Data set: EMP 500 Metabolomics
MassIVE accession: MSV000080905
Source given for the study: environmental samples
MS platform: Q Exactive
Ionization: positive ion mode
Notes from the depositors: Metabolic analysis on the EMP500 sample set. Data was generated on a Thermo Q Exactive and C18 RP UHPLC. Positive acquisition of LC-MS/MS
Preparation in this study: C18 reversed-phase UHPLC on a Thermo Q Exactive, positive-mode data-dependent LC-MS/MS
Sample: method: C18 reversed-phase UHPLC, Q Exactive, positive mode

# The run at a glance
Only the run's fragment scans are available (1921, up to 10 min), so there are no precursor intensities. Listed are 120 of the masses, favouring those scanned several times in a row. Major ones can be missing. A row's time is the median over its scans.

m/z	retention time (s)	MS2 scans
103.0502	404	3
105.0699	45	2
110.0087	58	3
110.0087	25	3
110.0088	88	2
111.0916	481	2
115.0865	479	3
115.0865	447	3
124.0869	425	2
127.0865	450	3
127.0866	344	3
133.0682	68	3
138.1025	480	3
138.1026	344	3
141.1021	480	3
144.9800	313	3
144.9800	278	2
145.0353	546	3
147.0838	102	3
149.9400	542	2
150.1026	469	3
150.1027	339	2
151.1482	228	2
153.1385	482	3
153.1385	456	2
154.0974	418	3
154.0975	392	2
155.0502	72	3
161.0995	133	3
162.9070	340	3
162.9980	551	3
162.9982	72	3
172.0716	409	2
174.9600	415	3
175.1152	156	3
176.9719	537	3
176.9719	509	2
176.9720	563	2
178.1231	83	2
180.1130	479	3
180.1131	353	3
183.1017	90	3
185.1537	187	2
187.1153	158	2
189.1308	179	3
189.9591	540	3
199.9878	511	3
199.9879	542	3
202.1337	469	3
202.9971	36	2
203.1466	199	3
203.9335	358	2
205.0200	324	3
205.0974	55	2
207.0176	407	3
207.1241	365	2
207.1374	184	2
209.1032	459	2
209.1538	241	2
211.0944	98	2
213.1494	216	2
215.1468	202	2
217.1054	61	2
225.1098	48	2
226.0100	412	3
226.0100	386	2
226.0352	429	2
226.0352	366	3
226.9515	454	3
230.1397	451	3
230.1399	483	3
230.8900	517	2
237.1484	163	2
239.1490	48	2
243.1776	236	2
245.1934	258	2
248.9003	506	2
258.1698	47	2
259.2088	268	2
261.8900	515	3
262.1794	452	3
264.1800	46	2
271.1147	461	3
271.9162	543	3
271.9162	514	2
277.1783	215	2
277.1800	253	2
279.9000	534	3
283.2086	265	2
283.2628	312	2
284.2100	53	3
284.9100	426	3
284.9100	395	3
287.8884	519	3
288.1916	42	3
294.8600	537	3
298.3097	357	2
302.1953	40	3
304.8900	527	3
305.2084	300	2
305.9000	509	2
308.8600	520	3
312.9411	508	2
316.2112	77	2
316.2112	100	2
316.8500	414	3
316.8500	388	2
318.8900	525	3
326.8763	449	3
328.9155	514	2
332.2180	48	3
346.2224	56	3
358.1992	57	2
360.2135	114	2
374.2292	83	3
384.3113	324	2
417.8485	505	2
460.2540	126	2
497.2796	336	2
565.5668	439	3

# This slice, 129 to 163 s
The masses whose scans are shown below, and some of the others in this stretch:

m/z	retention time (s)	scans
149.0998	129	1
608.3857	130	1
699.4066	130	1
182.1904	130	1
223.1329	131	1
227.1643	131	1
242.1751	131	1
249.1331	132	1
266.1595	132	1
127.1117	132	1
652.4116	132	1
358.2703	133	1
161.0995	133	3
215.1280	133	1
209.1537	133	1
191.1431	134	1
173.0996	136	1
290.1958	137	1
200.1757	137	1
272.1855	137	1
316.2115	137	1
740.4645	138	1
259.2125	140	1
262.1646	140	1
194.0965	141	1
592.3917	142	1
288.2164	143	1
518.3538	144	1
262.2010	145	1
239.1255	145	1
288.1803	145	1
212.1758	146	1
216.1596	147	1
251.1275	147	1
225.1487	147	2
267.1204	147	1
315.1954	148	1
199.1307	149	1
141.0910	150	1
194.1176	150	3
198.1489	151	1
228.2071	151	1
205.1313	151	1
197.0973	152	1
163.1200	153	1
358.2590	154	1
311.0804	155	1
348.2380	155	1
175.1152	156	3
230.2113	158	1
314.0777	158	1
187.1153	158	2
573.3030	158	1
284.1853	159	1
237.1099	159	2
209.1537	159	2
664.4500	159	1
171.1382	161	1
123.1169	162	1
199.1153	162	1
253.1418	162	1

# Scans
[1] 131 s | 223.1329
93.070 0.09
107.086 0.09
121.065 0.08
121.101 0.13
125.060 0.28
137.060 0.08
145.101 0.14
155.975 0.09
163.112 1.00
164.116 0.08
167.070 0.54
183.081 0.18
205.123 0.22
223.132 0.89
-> Composition C13H19O3+; not identified further. Confidence 0.99.
Peaks: 93.070 C7H9+ (loss of C6H10O3); 107.086 C8H11+ (loss of C5H8O3); 121.065 C8H9O+ (loss of C5H10O2); 121.101 C9H13+ (loss of C4H6O3); 125.060 C7H9O2+ (loss of C6H10O); 137.060 C8H9O2+ (loss of C5H10O); 145.101 C11H13+ (loss of C2H6O3); 163.112 C11H15O+ (loss of C2H4O2); 167.070 C9H11O3+ (loss of C4H8); 205.123 C13H17O2+ (loss of H2O); 223.132 C13H19O3+ (precursor)

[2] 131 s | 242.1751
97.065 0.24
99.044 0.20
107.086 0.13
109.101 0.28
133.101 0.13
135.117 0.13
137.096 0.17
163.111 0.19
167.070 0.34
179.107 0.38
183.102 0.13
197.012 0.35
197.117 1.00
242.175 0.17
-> C13H24NO3+; most likely C13H20O3 as [M+NH4]+. No structure assigned. Confidence 0.90.
Peaks: 97.065 C6H9O+ (loss of C7H15NO2); 99.044 C5H7O2+ (loss of C8H17NO); 107.086 C8H11+ (loss of C5H13NO3); 109.101 C8H13+ (loss of C5H11NO3); 133.101 C10H13+; 135.117 C10H15+ (loss of C3H9NO3); 137.096 C9H13O+ (loss of C4H11NO2); 163.111 C11H15O+; 179.107 C11H15O2+; 183.102 C10H15O3+ (loss of C3H9N); 197.117 C11H17O3+ (loss of C2H7N); 242.175 C13H24NO3+ (precursor)

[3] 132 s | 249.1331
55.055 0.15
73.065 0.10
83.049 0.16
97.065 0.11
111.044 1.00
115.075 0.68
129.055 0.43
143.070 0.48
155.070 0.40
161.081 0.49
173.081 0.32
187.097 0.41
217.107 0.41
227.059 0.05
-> C11H21O6+; most likely C11H20O6 as [M+H]+. No structure assigned. Confidence 0.99.
Chance of each structure for C11H20O6 [M+H]+: 0.13 6-O-[2-(2-hydroxyethoxy)ethyl] 1-O-methyl hexanedioate, COC(=O)CCCCC(=O)OCCOCCO (in silico); 0.04 O=C(O)CCCCCC(=O)OCCOCCO (in silico); 0.83 none of these
Peaks: 55.055 C4H7+ (loss of C7H14O6); 73.065 C4H9O+ (loss of C7H12O5); 83.049 C5H7O+ (loss of C6H14O5); 97.065 C6H9O+ (loss of C5H12O5); 111.044 C6H7O2+; 115.075 C6H11O2+ (loss of C5H10O4); 129.055 C6H9O3+ (loss of C5H12O3); 143.070 C7H11O3+ (loss of C4H10O3); 155.070 C8H11O3+; 161.081 C7H13O4+ (loss of C4H8O2); 173.081 C8H13O4+ (loss of C3H8O2); 187.097 C9H15O4+ (loss of C2H6O2); 217.107 C10H17O5+ (loss of CH4O)

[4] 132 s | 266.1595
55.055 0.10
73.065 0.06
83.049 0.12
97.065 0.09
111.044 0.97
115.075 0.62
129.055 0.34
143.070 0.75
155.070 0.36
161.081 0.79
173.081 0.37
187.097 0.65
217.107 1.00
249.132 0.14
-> Elutes with scan 3, and together they fit one molecule, C11H20O6, as [M+H]+ there and [M+NH4]+ here. That would make the ion C11H24NO6+.
Chance of each structure for C11H20O6 [M+NH4]+: 0.15 6-O-[2-(2-hydroxyethoxy)ethyl] 1-O-methyl hexanedioate, COC(=O)CCCCC(=O)OCCOCCO (in silico); 0.03 O=C(O)CCCCCC(=O)OCCOCCO (in silico); 0.82 none of these
Peaks: 55.055 C4H7+; 73.065 C4H9O+ (loss of C7H15NO5); 83.049 C5H7O+; 97.065 C6H9O+; 111.044 C6H7O2+; 115.075 C6H11O2+ (loss of C5H13NO4); 129.055 C6H9O3+; 143.070 C7H11O3+; 155.070 C8H11O3+; 161.081 C7H13O4+ (loss of C4H11NO2); 173.081 C8H13O4+; 187.097 C9H15O4+; 217.107 C10H17O5+

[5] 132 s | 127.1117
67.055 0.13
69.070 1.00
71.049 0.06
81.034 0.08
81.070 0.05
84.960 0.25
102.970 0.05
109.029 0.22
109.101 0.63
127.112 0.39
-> Composition C8H15O+; not identified further. Confidence 1.00.
Chance of each structure for C8H14O [M+H]+: 0.08 sulcatone, CC(=O)CCC=C(C)C; 0.05 5-Octen-2-one, CCC=CCCC(C)=O; 0.05 5-Methyl-5-hepten-2-one, CC=C(C)CCC(C)=O; 0.82 none of these
Peaks: 67.055 C5H7+ (loss of C3H8O); 69.070 C5H9+ (loss of C3H6O); 71.049 C4H7O+ (loss of C4H8); 81.070 C6H9+ (loss of C2H6O); 109.101 C8H13+ (loss of H2O); 127.112 C8H15O+ (precursor)

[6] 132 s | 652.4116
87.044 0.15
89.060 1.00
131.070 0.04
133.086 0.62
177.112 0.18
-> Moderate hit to HO-PEG14-OH, C(COCCOCCOCCOCCOCCOCCOCCOCCOCCOCCOCCO)OCCOCCO; C28H58O15 as [M+NH4]+. The formula is firmer than the structure.
Peaks: 87.044 C4H7O2+; 89.060 C4H9O2+; 131.070 C6H11O3+; 133.086 C6H13O3+; 177.112 C8H17O4+

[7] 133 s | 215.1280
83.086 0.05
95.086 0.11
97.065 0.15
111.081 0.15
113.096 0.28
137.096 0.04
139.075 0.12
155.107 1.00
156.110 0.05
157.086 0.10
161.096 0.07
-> Composition C11H19O4+; not identified further. Confidence 1.00. Likely class: Keto acids and derivatives.
Peaks: 83.086 C6H11+ (loss of C5H8O4); 95.086 C7H11+ (loss of C4H8O4); 97.065 C6H9O+ (loss of C5H10O3); 111.081 C7H11O+ (loss of C4H8O3); 113.096 C7H13O+ (loss of C4H6O3); 137.096 C9H13O+ (loss of C2H6O3); 139.075 C8H11O2+ (loss of C3H8O2); 155.107 C9H15O2+ (loss of C2H4O2); 157.086 C8H13O3+ (loss of C3H6O); 161.096 C11H13O+ (loss of 3 H2O)

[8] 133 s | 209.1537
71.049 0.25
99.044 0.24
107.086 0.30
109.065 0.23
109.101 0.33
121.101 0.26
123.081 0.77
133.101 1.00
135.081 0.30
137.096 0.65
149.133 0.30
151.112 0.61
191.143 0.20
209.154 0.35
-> Composition C13H21O2+; not identified further. Confidence 1.00.
Peaks: 71.049 C4H7O+ (loss of C9H14O); 99.044 C5H7O2+ (loss of C8H14); 107.086 C8H11+ (loss of C5H10O2); 109.065 C7H9O+ (loss of C6H12O); 109.101 C8H13+ (loss of C5H8O2); 121.101 C9H13+ (loss of C4H8O2); 123.081 C8H11O+ (loss of C5H10O); 133.101 C10H13+ (loss of C3H8O2); 135.081 C9H11O+ (loss of C4H10O); 137.096 C9H13O+ (loss of C4H8O); 149.133 C11H17+ (loss of C2H4O2); 151.112 C10H15O+ (loss of C3H6O); 191.143 C13H19O+ (loss of H2O); 209.154 C13H21O2+ (precursor)

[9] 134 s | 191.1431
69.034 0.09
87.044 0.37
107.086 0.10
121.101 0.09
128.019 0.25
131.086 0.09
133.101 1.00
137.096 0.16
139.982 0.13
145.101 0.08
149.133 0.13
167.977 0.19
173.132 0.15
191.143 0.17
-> Composition C13H19O+; not identified further. Confidence 1.00.
Chance of each structure for C13H18O [M+H]+: 0.10 4-(2,6,6-trimethylcyclohex-2-en-1-ylidene)but-3-en-2-one, CC(=O)C=C=C1C(C)=CCCC1(C)C; 0.04 4-(2,4,4-trimethylcyclohexa-1,5-dien-1-yl)but-3-en-2-one, CC(=O)C=CC1=C(C)CC(C)(C)C=C1; 0.86 none of these
Peaks: 69.034 C4H5O+ (loss of C9H14); 107.086 C8H11+ (loss of C5H8O); 121.101 C9H13+ (loss of C4H6O); 131.086 C10H11+ (loss of C3H8O); 133.101 C10H13+ (loss of C3H6O); 137.096 C9H13O+ (loss of C4H6); 145.101 C11H13+ (loss of C2H6O); 149.133 C11H17+ (loss of C2H2O); 173.132 C13H17+ (loss of H2O); 191.143 C13H19O+ (precursor)

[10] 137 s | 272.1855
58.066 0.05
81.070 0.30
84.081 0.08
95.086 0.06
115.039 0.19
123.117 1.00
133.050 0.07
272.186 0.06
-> Composition C14H26NO4+; not identified further. Confidence 1.00.
Peaks: 58.066 C3H8N+; 81.070 C6H9+ (loss of C8H17NO4); 84.081 C5H10N+ (loss of C9H16O4); 95.086 C7H11+ (loss of C7H15NO4); 115.039 C5H7O3+ (loss of C9H19NO); 123.117 C9H15+ (loss of C5H11NO4); 133.050 C5H9O4+ (loss of C9H17N); 272.186 C14H26NO4+ (precursor)

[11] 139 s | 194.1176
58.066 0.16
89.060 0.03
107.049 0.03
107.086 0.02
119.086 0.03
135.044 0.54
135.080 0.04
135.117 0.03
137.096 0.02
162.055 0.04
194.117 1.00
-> Composition C11H16NO2+; not identified further. Confidence 1.00.
Peaks: 58.066 C3H8N+ (loss of C8H8O2); 107.049 C7H7O+ (loss of C4H9NO); 107.086 C8H11+ (loss of C3H5NO2); 119.086 C9H11+ (loss of C2H5NO2); 135.044 C8H7O2+ (loss of C3H9N); 135.080 C9H11O+ (loss of C2H5NO); 135.117 C10H15+ (loss of CHNO2); 137.096 C9H13O+ (loss of C2H3NO); 194.117 C11H16NO2+ (precursor)

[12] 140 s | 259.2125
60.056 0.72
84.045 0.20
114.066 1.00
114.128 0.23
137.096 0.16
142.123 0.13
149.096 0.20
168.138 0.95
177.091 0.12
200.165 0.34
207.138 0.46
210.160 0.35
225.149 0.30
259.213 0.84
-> Composition C12H27N4O2+; not identified further. Confidence 0.91.
Peaks: 84.045 C4H6NO+ (loss of C8H21N3O); 114.066 C4H8N3O+ (loss of C8H19NO); 114.128 C7H16N+ (loss of C5H11N3O2); 137.096 C9H13O+; 142.123 C8H16NO+ (loss of C4H11N3O); 168.138 C10H18NO+ (loss of C2H9N3O); 200.165 C11H22NO2+ (loss of CH5N3); 210.160 C11H20N3O+; 259.213 C12H27N4O2+ (precursor)

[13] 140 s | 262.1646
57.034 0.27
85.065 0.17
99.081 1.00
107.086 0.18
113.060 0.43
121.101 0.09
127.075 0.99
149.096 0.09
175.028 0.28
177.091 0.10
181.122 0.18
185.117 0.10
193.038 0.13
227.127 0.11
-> C12H24NO5+; most likely C12H20O5 as [M+NH4]+. No structure assigned. Confidence 0.92.
Peaks: 57.034 C3H5O+; 85.065 C5H9O+ (loss of C7H15NO4); 99.081 C6H11O+ (loss of C6H13NO4); 107.086 C8H11+; 113.060 C6H9O2+ (loss of C6H15NO3); 121.101 C9H13+; 127.075 C7H11O2+ (loss of C5H13NO3); 149.096 C10H13O+; 177.091 C11H13O2+; 181.122 C11H17O2+; 185.117 C10H17O3+ (loss of C2H7NO2); 227.127 C12H19O4+ (loss of H2O + NH3)

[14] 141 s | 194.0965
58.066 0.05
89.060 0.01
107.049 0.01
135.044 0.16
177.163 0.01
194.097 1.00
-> By mass alone: 89.060 C4H9O2+, 58.066 C3H8N+.

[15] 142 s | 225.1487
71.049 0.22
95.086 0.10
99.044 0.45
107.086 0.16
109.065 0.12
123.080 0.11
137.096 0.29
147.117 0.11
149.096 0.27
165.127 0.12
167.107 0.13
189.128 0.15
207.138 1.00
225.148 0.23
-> Composition C13H21O3+; not identified further. Confidence 1.00.
Peaks: 71.049 C4H7O+ (loss of C9H14O2); 95.086 C7H11+ (loss of C6H10O3); 99.044 C5H7O2+ (loss of C8H14O); 107.086 C8H11+ (loss of C5H10O3); 109.065 C7H9O+ (loss of C6H12O2); 123.080 C8H11O+ (loss of C5H10O2); 137.096 C9H13O+ (loss of C4H8O2); 147.117 C11H15+ (loss of C2H6O3); 149.096 C10H13O+ (loss of C3H8O2); 165.127 C11H17O+ (loss of C2H4O2); 167.107 C10H15O2+ (loss of C3H6O); 189.128 C13H17O+ (loss of 2 H2O); 207.138 C13H19O2+ (loss of H2O); 225.148 C13H21O3+ (precursor)

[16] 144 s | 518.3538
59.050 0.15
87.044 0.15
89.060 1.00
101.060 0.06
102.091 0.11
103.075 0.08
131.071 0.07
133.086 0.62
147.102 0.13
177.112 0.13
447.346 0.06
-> C23H52NO11+; most likely C23H48O11 as [M+NH4]+. No structure assigned. Confidence 0.96. Likely class: Organooxygen compounds.
Peaks: 59.050 C3H7O+; 87.044 C4H7O2+; 89.060 C4H9O2+; 101.060 C5H9O2+; 103.075 C5H11O2+; 131.071 C6H11O3+; 133.086 C6H13O3+; 147.102 C7H15O3+; 177.112 C8H17O4+

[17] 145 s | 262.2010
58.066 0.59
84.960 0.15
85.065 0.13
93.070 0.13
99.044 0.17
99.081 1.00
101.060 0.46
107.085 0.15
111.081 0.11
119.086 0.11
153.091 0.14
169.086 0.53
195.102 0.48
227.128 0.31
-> Composition C13H28NO4+; not identified further. Another ion of the same compound would help confirm this. Confidence 0.95.
Peaks: 58.066 C3H8N+; 85.065 C5H9O+ (loss of C8H19NO3); 93.070 C7H9+; 99.044 C5H7O2+; 99.081 C6H11O+ (loss of C7H17NO3); 101.060 C5H9O2+ (loss of C8H19NO2); 107.085 C8H11+; 111.081 C7H11O+; 119.086 C9H11+

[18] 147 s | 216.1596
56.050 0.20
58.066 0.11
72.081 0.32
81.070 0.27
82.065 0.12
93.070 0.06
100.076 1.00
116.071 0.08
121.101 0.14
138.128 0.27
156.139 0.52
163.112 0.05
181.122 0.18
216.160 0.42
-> Composition C11H22NO3+; not identified further. Confidence 0.99.
Peaks: 56.050 C3H6N+ (loss of C8H16O3); 58.066 C3H8N+ (loss of C8H14O3); 72.081 C4H10N+ (loss of C7H12O3); 81.070 C6H9+ (loss of C5H13NO3); 82.065 C5H8N+ (loss of C6H14O3); 93.070 C7H9+; 100.076 C5H10NO+ (loss of C6H12O2); 116.071 C5H10NO2+ (loss of C6H12O); 121.101 C9H13+; 138.128 C9H16N+ (loss of C2H6O3); 156.139 C9H18NO+ (loss of C2H4O2); 163.112 C11H15O+ (loss of 2 H2O + NH3); 181.122 C11H17O2+ (loss of H2O + NH3); 216.160 C11H22NO3+ (precursor)

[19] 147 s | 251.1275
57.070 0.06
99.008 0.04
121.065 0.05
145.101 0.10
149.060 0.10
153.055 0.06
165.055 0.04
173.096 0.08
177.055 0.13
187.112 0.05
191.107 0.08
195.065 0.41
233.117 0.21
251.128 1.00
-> C14H19O4+; most likely C14H18O4 as [M+H]+. No structure assigned. Confidence 0.92.
Peaks: 57.070 C4H9+ (loss of C10H10O4); 99.008 C4H3O3+ (loss of C10H16O); 121.065 C8H9O+ (loss of C6H10O3); 145.101 C11H13+ (loss of C3H6O4); 149.060 C9H9O2+ (loss of C5H10O2); 153.055 C8H9O3+ (loss of C6H10O); 165.055 C9H9O3+ (loss of C5H10O); 173.096 C12H13O+ (loss of C2H6O3); 177.055 C10H9O3+ (loss of C4H10O); 187.112 C13H15O+ (loss of CH2O2 + H2O); 191.107 C12H15O2+ (loss of C2H4O2); 195.065 C10H11O4+ (loss of C4H8); 233.117 C14H17O3+ (loss of H2O); 251.128 C14H19O4+ (precursor)

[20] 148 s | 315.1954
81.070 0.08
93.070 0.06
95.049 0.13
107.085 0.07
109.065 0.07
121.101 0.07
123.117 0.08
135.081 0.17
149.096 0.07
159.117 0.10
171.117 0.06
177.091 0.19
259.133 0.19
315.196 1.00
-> Composition C20H27O3+; not identified further. Confidence 0.99.
Peaks: 81.070 C6H9+; 93.070 C7H9+; 95.049 C6H7O+; 107.085 C8H11+; 109.065 C7H9O+; 121.101 C9H13+ (loss of C11H14O3); 123.117 C9H15+ (loss of C11H12O3); 135.081 C9H11O+ (loss of C11H16O2); 149.096 C10H13O+ (loss of C10H14O2); 159.117 C12H15+ (loss of C8H12O3); 171.117 C13H15+ (loss of C7H12O3); 177.091 C11H13O2+ (loss of C9H14O); 259.133 C16H19O3+ (loss of C4H8); 315.196 C20H27O3+ (precursor)

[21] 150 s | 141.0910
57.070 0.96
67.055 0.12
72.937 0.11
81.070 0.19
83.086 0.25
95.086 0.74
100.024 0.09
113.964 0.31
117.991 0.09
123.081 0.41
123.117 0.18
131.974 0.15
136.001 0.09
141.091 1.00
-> Composition C8H13O2+; not identified further. Confidence 1.00.
Peaks: 57.070 C4H9+ (loss of C4H4O2); 67.055 C5H7+ (loss of C3H6O2); 81.070 C6H9+ (loss of C2H4O2); 83.086 C6H11+ (loss of C2H2O2); 95.086 C7H11+ (loss of CH2O2); 123.081 C8H11O+ (loss of H2O); 141.091 C8H13O2+ (precursor)

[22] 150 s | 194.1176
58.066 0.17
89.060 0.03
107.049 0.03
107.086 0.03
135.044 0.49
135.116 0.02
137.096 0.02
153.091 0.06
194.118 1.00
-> Composition C11H16NO2+; not identified further. Confidence 1.00.
Peaks: 58.066 C3H8N+ (loss of C8H8O2); 107.049 C7H7O+ (loss of C4H9NO); 107.086 C8H11+ (loss of C3H5NO2); 135.044 C8H7O2+ (loss of C3H9N); 135.116 C10H15+ (loss of CHNO2); 137.096 C9H13O+ (loss of C2H3NO); 153.091 C9H13O2+ (loss of C2H3N); 194.118 C11H16NO2+ (precursor)

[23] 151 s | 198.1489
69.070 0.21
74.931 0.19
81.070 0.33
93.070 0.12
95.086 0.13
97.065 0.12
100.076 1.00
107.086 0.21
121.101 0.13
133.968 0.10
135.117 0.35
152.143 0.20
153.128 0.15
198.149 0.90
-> Composition C11H20NO2+; not identified further. Confidence 0.95.
Peaks: 69.070 C5H9+ (loss of C6H11NO2); 81.070 C6H9+ (loss of C5H11NO2); 93.070 C7H9+ (loss of C4H11NO2); 95.086 C7H11+ (loss of C4H9NO2); 97.065 C6H9O+ (loss of C5H11NO); 100.076 C5H10NO+ (loss of C6H10O); 107.086 C8H11+ (loss of C3H9NO2); 121.101 C9H13+ (loss of C2H7NO2); 135.117 C10H15+ (loss of CH5NO2); 152.143 C10H18N+ (loss of CH2O2); 153.128 C10H17O+ (loss of CH3NO); 198.149 C11H20NO2+ (precursor)

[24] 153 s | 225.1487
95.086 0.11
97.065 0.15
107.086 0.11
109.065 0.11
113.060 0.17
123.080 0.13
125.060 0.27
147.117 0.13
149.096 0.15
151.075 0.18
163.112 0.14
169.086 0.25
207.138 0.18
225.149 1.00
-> C13H21O3+; most likely C13H20O3 as [M+H]+. No structure assigned. Confidence 0.95.
Peaks: 95.086 C7H11+ (loss of C6H10O3); 97.065 C6H9O+ (loss of C7H12O2); 107.086 C8H11+ (loss of C5H10O3); 109.065 C7H9O+ (loss of C6H12O2); 113.060 C6H9O2+ (loss of C7H12O); 123.080 C8H11O+ (loss of C5H10O2); 125.060 C7H9O2+ (loss of C6H12O); 147.117 C11H15+ (loss of C2H6O3); 149.096 C10H13O+ (loss of C3H8O2); 151.075 C9H11O2+ (loss of C4H10O); 163.112 C11H15O+ (loss of C2H6O2); 169.086 C9H13O3+ (loss of C4H8); 207.138 C13H19O2+ (loss of H2O); 225.149 C13H21O3+ (precursor)

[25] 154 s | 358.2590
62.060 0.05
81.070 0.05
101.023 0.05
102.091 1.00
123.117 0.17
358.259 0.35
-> Best ion formula, uncertain: C19H36NO5+. Confidence 0.61.
Chance of each structure for C19H35NO5 [M+H]+: 0.12 CCCCOC(=O)CCC(=O)OC1CC(C)(C)N(CCO)C(C)(C)C1 (in silico); 0.88 none of these
Peaks: 62.060 C2H8NO+; 81.070 C6H9+; 101.023 C4H5O3+; 102.091 C5H12NO+; 123.117 C9H15+; 358.259 C19H36NO5+ (precursor)

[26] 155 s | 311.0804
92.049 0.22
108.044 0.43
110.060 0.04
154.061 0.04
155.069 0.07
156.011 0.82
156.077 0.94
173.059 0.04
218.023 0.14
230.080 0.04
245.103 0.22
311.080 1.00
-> Putatively Sulfadimethoxine (C12H14N4O4S, [M+H]+): COc1cc(NS(=O)(=O)c2ccc(N)cc2)nc(OC)n1 Ambiguous: Sulfadoxine (COc1ncnc(NS(=O)(=O)c2ccc(N)cc2)c1OC) fits too. Class: Benzene and substituted derivatives.
Peaks: 92.049 C6H6N+; 108.044 C6H6NO+; 110.060 C6H8NO+; 154.061 C6H8N3O2+ (loss of C6H7NO2S); 156.011 C6H6NO2S+ (loss of C6H9N3O2); 156.077 C6H10N3O2+ (loss of C6H5NO2S); 218.023 C6H8N3O4S+ (loss of C6H7N); 245.103 C12H13N4O2+ (loss of H2O2S); 311.080 C12H15N4O4S+ (precursor)

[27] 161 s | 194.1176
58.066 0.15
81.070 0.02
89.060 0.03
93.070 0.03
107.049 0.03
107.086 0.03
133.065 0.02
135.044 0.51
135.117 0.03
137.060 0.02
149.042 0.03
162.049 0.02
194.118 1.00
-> Composition C11H16NO2+; not identified further. Confidence 1.00.
Peaks: 58.066 C3H8N+ (loss of C8H8O2); 81.070 C6H9+ (loss of C5H7NO2); 93.070 C7H9+ (loss of C4H7NO2); 107.049 C7H7O+ (loss of C4H9NO); 107.086 C8H11+ (loss of C3H5NO2); 133.065 C9H9O+ (loss of C2H7NO); 135.044 C8H7O2+ (loss of C3H9N); 135.117 C10H15+ (loss of CHNO2); 137.060 C8H9O2+ (loss of C3H7N); 194.118 C11H16NO2+ (precursor)

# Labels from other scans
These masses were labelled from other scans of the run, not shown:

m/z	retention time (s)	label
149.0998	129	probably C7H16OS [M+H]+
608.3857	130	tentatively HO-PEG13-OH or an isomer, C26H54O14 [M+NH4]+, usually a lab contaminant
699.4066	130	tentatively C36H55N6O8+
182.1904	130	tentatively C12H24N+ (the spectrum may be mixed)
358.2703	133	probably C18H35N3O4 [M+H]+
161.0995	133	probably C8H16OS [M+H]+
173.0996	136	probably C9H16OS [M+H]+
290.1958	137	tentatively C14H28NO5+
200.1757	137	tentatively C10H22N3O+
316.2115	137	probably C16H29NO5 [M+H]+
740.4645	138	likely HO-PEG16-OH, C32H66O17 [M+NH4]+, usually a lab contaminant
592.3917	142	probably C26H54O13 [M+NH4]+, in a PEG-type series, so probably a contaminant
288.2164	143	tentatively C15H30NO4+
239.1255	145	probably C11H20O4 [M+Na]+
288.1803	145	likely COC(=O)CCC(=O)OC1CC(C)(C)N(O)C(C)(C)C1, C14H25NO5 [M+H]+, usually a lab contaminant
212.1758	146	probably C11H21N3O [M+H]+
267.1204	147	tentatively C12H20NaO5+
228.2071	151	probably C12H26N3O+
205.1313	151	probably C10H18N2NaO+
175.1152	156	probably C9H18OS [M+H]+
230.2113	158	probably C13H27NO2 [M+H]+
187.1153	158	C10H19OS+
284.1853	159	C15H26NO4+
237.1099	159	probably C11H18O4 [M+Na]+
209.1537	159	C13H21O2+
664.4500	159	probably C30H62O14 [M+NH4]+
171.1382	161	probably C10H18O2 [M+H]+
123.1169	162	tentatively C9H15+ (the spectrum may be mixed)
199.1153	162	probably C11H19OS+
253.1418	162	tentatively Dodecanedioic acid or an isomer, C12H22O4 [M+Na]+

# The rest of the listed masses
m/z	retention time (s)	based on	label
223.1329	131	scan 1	C13H19O3+
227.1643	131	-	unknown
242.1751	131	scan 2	probably C13H20O3 [M+NH4]+
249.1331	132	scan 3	probably C11H20O6 [M+H]+
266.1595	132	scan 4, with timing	probably [M+NH4]+ of the molecule that gives 249.1331 (C11H20O6)
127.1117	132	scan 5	C8H15O+
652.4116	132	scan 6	tentatively HO-PEG14-OH or an isomer, C28H58O15 [M+NH4]+, usually a lab contaminant
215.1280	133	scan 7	C11H19O4+
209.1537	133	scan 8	C13H21O2+
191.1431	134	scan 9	C13H19O+
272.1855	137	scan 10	C14H26NO4+
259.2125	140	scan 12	C12H27N4O2+
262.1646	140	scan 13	probably C12H20O5 [M+NH4]+
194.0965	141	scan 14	unknown
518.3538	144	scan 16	probably C23H48O11 [M+NH4]+
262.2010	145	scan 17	probably C13H28NO4+
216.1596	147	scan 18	C11H22NO3+
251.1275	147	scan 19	probably C14H18O4 [M+H]+
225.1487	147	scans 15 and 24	probably C13H20O3 [M+H]+
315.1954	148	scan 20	C20H27O3+
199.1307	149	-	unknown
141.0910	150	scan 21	C8H13O2+
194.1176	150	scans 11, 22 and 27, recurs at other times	C11H16NO2+ (perhaps background, or a peak's tail)
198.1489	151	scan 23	C11H20NO2+
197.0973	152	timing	probably [M+Na]+ of the molecule that gives 175.1152 (C9H18OS)
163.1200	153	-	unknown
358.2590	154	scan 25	tentatively C19H36NO5+
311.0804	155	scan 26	putatively Sulfadimethoxine or an isomer, C12H14N4O4S [M+H]+, often an added standard
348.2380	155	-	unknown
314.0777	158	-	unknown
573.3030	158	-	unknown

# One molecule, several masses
- At 132 s, 2 masses probably come from one molecule, C11H20O6: 249.1331 [M+H]+ and 266.1595 [M+NH4]+.
- At 156 s, 2 masses probably come from one molecule, C9H18OS: 175.1152 [M+H]+ and 197.0973 [M+Na]+.